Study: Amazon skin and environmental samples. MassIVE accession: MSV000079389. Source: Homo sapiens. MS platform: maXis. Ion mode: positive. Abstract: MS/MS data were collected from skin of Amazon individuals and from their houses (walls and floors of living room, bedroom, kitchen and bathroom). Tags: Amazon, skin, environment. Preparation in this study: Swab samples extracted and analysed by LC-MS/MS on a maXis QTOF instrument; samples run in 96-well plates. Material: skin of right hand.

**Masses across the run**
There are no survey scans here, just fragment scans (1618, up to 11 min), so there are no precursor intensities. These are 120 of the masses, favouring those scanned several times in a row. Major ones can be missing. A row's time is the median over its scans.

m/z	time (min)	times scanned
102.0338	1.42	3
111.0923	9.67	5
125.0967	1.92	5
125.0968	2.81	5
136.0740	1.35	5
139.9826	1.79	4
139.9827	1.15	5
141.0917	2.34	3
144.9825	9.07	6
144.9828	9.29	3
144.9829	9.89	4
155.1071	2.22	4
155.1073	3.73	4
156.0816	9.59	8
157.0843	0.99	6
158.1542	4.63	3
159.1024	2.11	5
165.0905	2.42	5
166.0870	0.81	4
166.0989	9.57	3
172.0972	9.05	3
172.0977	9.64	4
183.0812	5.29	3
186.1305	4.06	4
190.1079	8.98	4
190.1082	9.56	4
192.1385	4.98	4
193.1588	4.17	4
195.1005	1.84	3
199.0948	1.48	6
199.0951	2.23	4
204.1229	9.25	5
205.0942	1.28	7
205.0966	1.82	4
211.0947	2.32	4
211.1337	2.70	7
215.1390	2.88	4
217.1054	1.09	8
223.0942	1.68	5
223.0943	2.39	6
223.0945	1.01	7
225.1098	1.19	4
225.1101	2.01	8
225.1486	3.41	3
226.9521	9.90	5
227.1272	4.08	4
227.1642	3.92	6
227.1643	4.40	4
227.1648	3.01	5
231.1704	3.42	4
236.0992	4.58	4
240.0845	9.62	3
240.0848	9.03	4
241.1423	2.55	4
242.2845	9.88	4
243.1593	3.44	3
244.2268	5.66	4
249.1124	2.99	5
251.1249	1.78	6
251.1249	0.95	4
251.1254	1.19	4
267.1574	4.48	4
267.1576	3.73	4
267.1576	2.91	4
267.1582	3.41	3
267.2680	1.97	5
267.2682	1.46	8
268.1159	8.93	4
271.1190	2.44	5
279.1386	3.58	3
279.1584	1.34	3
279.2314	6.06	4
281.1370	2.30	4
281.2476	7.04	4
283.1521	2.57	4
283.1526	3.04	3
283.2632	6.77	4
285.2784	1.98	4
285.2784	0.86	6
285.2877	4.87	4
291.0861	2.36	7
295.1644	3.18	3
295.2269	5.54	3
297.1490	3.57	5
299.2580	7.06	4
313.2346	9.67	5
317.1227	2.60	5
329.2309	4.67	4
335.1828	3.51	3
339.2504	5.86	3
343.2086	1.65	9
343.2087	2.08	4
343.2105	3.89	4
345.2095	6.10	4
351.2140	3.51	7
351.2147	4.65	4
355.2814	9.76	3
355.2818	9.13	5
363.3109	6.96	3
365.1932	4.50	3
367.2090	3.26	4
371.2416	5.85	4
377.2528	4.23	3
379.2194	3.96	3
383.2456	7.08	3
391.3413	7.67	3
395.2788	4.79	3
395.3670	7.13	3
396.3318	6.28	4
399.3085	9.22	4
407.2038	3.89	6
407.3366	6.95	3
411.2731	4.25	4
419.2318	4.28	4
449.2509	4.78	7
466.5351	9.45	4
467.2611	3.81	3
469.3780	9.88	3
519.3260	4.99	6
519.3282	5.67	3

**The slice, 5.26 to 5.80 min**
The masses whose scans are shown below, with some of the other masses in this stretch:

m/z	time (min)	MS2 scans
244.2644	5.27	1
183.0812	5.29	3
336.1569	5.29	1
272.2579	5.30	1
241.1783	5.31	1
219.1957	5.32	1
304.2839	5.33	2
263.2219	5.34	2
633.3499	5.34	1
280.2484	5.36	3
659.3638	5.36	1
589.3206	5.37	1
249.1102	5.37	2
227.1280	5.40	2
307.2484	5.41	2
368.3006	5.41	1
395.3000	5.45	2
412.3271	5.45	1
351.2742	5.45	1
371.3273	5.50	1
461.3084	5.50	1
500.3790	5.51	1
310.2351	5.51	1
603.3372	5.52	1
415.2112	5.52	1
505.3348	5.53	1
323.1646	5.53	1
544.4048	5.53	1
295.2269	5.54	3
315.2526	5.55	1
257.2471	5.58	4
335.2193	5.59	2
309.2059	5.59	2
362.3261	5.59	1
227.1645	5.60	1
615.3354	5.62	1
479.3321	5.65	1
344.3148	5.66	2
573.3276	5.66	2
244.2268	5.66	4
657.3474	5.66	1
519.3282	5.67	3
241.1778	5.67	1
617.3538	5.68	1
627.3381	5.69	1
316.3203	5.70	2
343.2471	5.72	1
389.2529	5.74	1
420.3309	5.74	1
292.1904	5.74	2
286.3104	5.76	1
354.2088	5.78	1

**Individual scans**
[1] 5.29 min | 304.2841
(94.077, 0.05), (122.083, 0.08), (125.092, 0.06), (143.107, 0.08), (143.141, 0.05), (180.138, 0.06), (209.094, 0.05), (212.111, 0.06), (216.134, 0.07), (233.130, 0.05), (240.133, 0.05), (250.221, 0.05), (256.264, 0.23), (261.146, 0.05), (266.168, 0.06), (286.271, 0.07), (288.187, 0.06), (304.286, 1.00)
Best ion formula, uncertain: C17H38NO3+. A better scan would help confirm this.

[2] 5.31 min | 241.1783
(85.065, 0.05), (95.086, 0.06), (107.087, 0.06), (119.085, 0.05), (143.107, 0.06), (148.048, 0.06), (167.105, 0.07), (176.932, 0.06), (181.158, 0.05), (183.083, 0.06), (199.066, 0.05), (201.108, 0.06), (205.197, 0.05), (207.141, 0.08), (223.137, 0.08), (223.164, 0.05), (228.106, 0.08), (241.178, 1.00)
Best ion formula, uncertain: C12H26NaO3+. A better scan would help confirm this.

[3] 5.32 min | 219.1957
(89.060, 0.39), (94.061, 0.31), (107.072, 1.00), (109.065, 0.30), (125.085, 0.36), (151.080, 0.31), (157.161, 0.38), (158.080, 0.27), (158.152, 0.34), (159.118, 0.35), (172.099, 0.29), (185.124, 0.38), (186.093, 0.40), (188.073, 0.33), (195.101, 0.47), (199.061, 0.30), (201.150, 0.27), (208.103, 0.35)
Best ion formula, uncertain: C12H27O3+. Much of the strong signal is not assigned to this ion.

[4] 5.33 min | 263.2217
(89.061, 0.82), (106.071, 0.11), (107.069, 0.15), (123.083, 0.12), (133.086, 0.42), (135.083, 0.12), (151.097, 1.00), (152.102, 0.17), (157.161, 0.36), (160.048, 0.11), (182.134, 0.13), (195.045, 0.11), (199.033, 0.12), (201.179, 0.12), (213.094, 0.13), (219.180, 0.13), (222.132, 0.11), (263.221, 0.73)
C14H31O4+; most likely C14H30O4 as [M+H]+. No structure assigned.

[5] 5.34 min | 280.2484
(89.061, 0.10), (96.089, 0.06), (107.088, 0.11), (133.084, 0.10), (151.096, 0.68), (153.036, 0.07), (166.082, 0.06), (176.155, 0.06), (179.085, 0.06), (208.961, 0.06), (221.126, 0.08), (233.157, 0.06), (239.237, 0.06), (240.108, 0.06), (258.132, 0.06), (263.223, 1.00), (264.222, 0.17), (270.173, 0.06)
Appears at about the same time as scan 4, and the two masses fit one molecule, C14H30O4, as [M+H]+ there and [M+NH4]+ here. The ion is then C14H34NO4+.

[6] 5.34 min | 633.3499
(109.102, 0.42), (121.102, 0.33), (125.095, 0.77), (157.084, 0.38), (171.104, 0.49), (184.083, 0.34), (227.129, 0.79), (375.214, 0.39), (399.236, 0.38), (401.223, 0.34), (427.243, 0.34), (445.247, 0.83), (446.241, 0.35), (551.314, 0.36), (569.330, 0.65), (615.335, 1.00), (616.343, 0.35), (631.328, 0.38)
Mass differences fit CH2O2 + H2O to 569.330. Low-mass fragments fit 121.102 C9H13+. Formula candidates: C32H49N4O9+ 0.12.

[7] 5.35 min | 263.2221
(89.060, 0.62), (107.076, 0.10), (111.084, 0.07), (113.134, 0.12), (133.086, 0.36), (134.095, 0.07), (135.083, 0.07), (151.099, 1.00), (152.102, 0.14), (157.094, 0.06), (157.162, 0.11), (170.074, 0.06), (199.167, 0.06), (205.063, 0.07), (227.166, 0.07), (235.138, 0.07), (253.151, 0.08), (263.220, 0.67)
Low-mass fragments fit 133.086 C6H13O3+, 113.134 C8H17+, 89.060 C4H9O2+.

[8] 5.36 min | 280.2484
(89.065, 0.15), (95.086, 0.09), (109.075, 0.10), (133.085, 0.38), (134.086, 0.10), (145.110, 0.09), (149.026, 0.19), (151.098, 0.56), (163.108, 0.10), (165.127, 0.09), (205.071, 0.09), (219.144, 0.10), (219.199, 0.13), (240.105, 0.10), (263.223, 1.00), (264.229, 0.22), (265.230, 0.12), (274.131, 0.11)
Elutes with scan 4, and the two masses fit one molecule, C14H30O4, as [M+H]+ there and [M+NH4]+ here. So this ion is probably C14H34NO4+.

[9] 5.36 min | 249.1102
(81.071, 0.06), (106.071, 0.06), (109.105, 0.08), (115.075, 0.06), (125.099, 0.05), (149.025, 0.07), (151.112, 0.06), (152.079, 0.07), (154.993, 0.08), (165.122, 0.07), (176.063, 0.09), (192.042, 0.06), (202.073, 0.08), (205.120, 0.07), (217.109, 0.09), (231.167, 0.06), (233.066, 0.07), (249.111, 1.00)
Mass differences fit CO2 to 205.120. Best ion formula, uncertain: C12H18NaO4+. A better scan would help confirm this.

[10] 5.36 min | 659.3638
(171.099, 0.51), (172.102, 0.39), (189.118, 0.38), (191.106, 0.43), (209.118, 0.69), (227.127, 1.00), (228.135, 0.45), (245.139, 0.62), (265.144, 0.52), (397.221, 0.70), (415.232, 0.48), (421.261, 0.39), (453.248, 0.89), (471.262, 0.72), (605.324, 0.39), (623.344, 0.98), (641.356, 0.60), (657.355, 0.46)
Mass differences fit 2 H2O to 623.344. Best ion formula, uncertain: C33H55O13+. A better scan would help confirm this.

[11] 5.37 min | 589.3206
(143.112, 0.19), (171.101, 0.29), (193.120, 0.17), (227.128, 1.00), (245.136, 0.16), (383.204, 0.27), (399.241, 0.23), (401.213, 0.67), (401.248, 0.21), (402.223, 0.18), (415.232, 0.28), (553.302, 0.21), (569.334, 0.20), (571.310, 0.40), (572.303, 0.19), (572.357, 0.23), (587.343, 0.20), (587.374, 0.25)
Mass differences fit H2O to 571.310. Composition C29H49O12+; not identified further. A better scan would help confirm this.

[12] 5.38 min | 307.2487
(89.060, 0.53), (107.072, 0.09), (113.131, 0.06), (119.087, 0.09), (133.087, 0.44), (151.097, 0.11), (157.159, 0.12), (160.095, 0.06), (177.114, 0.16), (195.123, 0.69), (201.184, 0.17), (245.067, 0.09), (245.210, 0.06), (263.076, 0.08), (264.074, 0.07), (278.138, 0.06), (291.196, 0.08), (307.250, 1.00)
C16H35O5+; most likely C16H34O5 as [M+H]+. No structure assigned. Likely class: Organooxygen compounds. A better scan would help confirm this.
Chance of each structure for C16H34O5 [M+H]+:
CCCCCCCCOCCOCCOCCOCCO: 0.41
2-[2-[2-[2-(3-methylheptoxy)ethoxy]ethoxy]ethoxy]ethanol, CCCCC(C)CCOCCOCCOCCOCCO: 0.03
2-[2-[2-[2-(2-methylheptoxy)ethoxy]ethoxy]ethoxy]ethanol, CCCCCC(C)COCCOCCOCCOCCO: 0.03
not listed: 0.53

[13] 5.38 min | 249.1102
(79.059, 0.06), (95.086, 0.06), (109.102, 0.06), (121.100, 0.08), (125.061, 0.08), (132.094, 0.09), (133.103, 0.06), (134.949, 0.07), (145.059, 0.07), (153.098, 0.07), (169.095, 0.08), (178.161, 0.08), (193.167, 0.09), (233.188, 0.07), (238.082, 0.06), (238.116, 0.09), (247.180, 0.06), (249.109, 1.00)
Fragments: 125.061 C7H9O2+, 95.086 C7H11+. Best ion formula, uncertain: C12H18NaO4+.

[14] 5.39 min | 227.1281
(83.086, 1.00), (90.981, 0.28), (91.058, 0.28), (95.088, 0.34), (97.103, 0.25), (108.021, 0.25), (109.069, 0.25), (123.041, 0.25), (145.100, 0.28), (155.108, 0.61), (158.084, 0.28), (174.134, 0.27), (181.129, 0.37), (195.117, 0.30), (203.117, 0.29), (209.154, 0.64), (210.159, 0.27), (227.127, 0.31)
C12H19O4+; most likely C12H18O4 as [M+H]+. No structure assigned. Much of the strong signal is not assigned to this ion.

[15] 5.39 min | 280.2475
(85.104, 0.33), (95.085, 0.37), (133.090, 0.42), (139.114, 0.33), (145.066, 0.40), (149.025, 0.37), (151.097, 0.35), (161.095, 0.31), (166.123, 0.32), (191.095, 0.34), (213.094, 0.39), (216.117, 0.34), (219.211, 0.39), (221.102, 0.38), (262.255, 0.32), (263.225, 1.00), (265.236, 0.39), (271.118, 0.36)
Elutes with scan 4, and together they fit one molecule, C14H30O4, as [M+H]+ there and [M+NH4]+ here. From this scan alone: Not annotated.

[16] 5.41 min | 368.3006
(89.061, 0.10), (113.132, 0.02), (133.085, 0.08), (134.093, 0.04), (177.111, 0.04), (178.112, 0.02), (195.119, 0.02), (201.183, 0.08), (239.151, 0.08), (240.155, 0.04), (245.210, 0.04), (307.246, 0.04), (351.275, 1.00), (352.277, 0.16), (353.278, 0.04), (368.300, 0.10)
Mass differences fit NH3 to 351.275. Best ion formula, uncertain: C18H42NO6+. This ion alone may not settle the call.

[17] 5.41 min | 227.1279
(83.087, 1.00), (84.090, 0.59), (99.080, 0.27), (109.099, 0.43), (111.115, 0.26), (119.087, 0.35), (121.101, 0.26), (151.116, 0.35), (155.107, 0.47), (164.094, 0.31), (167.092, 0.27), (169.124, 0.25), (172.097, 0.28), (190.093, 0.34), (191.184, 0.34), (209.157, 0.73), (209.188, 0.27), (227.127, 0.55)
Best ion formula, uncertain: C12H19O4+. Much of the strong signal is not assigned to this ion.

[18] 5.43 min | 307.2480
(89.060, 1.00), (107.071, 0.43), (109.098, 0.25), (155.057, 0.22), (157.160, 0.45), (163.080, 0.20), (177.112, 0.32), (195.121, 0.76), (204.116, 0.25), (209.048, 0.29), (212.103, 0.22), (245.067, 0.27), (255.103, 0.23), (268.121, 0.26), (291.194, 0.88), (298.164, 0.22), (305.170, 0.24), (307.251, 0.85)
Low-mass fragments fit 107.071 C4H11O3+, 89.060 C4H9O2+.

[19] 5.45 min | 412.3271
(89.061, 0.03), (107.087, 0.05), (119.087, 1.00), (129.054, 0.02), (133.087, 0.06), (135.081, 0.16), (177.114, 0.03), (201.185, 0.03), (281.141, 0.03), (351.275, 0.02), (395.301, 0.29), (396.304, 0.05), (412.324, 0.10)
Mass differences fit NH3 to 395.301. C20H46NO7+; most likely C20H42O7 as [M+NH4]+. No structure assigned.

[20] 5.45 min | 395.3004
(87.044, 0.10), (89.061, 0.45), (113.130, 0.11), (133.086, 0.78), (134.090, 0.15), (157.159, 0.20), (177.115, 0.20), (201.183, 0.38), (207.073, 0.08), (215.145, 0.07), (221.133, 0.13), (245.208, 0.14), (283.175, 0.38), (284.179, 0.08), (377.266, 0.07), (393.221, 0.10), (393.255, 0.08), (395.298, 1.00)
Appears at about the same time as scan 19, and the two masses fit one molecule, C20H42O7, as [M+NH4]+ there and [M+H]+ here. That would make the ion C20H43O7+.
Chance of each structure for C20H42O7 [M+H]+:
CCCCCCCCOCCOCCOCCOCCOCCOCCO: 0.28
CCCCCCC(C)OCCOCCOCCOCCOCCOCCO: 0.04
CCCC(CCC)COCCOCCOCCOCCOCCOCCO: 0.03
CCCCC(CC)COCCOCCOCCOCCOCCOCCO: 0.03
not listed: 0.62

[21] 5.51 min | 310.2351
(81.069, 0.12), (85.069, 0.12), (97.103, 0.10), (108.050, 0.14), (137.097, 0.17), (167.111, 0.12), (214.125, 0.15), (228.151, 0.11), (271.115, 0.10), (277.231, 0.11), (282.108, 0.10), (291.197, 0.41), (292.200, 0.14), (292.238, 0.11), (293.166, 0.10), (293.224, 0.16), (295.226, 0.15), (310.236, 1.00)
Composition C16H33NNaO3+; not identified further. This ion alone may not settle the call.

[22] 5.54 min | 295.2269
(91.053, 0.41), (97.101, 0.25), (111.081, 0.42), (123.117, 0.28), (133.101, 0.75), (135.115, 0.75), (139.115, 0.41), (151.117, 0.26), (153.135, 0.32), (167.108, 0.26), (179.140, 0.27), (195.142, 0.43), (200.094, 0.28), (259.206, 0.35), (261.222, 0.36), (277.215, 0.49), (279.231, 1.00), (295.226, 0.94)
Mass differences fit H2O to 277.215, 2 H2O to 259.206. Assigned product ions: 277.215 C18H29O2+, 133.101 C10H13+. Composition C18H31O3+; not identified further.

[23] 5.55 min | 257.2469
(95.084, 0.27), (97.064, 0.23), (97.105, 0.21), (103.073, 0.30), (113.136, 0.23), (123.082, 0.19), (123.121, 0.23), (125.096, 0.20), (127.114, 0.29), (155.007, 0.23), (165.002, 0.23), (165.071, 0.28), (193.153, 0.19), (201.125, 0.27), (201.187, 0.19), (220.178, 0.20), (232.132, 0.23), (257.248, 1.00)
Best ion formula, uncertain: C16H33O2+. A better scan would help confirm this. Much of the strong signal is not assigned to this ion.

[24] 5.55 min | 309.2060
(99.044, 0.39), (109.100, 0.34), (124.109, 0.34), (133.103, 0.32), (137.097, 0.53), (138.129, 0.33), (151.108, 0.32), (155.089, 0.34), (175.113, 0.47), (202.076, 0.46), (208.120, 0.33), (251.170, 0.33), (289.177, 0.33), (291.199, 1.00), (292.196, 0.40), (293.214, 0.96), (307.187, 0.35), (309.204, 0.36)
Best ion formula, uncertain: C18H29O4+. A better scan would help confirm this. Much of the strong signal is not assigned to this ion.

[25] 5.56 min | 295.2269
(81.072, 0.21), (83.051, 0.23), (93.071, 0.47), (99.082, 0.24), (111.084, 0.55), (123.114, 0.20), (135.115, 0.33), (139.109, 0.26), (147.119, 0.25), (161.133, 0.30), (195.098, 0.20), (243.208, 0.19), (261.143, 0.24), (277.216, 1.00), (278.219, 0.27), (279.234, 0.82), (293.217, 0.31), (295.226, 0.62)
Mass differences fit H2O to 277.216. Fragment formulas: 277.216 C18H29O2+, 161.133 C12H17+, 93.071 C7H9+. Composition C18H31O3+; not identified further. Much of the strong signal is not assigned to this ion.

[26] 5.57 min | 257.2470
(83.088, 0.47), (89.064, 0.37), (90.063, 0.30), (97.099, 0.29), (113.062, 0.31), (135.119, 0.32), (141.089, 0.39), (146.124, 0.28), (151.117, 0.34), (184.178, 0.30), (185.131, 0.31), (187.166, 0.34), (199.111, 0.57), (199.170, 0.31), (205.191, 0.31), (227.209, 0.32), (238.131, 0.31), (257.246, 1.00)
Best ion formula, uncertain: C16H33O2+. A better scan would help confirm this. Much of the strong signal is not assigned to this ion.

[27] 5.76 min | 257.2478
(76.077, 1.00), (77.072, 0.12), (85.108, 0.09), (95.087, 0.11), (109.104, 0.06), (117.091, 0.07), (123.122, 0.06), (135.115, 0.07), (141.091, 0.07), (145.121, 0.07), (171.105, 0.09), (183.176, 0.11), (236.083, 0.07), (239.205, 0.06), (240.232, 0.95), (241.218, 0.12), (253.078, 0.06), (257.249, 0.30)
C16H33O2+; most likely C16H32O2 as [M+H]+. No structure assigned. Much of the strong signal is not assigned to this ion.

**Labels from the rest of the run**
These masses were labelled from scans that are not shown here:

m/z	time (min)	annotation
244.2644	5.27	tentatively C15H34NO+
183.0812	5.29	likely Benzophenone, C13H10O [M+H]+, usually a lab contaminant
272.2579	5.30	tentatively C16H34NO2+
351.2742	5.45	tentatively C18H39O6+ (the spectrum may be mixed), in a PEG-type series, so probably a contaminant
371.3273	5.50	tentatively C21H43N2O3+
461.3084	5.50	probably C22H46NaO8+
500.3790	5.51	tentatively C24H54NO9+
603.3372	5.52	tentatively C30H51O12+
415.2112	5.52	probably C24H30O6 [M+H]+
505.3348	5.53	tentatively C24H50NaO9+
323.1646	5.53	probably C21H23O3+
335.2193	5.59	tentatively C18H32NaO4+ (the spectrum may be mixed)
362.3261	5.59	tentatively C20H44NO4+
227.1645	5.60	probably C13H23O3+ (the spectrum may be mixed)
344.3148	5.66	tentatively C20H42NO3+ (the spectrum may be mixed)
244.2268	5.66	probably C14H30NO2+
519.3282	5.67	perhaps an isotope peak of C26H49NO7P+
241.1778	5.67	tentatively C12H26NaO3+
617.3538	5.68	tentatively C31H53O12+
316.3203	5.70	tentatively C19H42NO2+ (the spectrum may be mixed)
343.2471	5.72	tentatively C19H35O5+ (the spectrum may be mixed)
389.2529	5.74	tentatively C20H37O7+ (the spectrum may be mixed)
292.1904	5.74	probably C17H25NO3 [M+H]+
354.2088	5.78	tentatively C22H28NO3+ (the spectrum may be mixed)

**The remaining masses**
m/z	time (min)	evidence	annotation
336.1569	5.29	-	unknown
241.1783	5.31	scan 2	tentatively C12H26NaO3+
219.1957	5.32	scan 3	tentatively C12H27O3+ (the spectrum may be mixed), in a PEG-type series, so probably a contaminant
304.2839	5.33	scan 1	tentatively C17H38NO3+
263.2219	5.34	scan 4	probably C14H30O4 [M+H]+, in a PEG-type series, so probably a contaminant
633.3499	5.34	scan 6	unknown
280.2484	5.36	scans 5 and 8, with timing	probably [M+NH4]+ of the molecule that gives 263.2219 (C14H30O4), in a PEG-type series, so probably a contaminant
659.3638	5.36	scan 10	tentatively C33H55O13+
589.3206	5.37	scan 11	probably C29H49O12+
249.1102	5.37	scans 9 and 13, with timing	probably [M+Na]+ of the molecule that gives 227.1280 (C12H18O4)
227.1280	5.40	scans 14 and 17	probably C12H18O4 [M+H]+ (the spectrum may be mixed)
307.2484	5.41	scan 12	probably C16H34O5 [M+H]+, in a PEG-type series, so probably a contaminant
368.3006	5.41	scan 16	tentatively C18H42NO6+
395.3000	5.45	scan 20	probably C20H42O7 [M+H]+, in a PEG-type series, so probably a contaminant
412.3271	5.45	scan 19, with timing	probably [M+NH4]+ of the molecule that gives 395.3000 (C20H42O7), in a PEG-type series, so probably a contaminant
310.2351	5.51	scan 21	probably C16H33NNaO3+
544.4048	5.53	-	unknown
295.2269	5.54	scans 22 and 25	probably C18H31O3+
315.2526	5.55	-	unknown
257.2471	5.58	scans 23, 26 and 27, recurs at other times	probably C16H32O2 [M+H]+ (the spectrum may be mixed) (perhaps background, or a peak's tail)
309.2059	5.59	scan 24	tentatively C18H29O4+ (the spectrum may be mixed)
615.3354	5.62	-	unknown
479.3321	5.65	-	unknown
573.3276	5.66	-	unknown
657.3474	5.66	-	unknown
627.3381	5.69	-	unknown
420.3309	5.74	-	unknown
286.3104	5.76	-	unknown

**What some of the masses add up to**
- At 5.34 min, 2 masses probably come from one molecule, C14H30O4, in a PEG-type series, so probably a contaminant: 263.2219 [M+H]+ and 280.2484 [M+NH4]+.
- At 5.40 min, 2 masses probably come from one molecule, C12H18O4: 227.1280 [M+H]+ and 249.1102 [M+Na]+.
- At 5.45 min, 2 masses probably come from one molecule, C20H42O7, in a PEG-type series, so probably a contaminant: 395.3000 [M+H]+ and 412.3271 [M+NH4]+.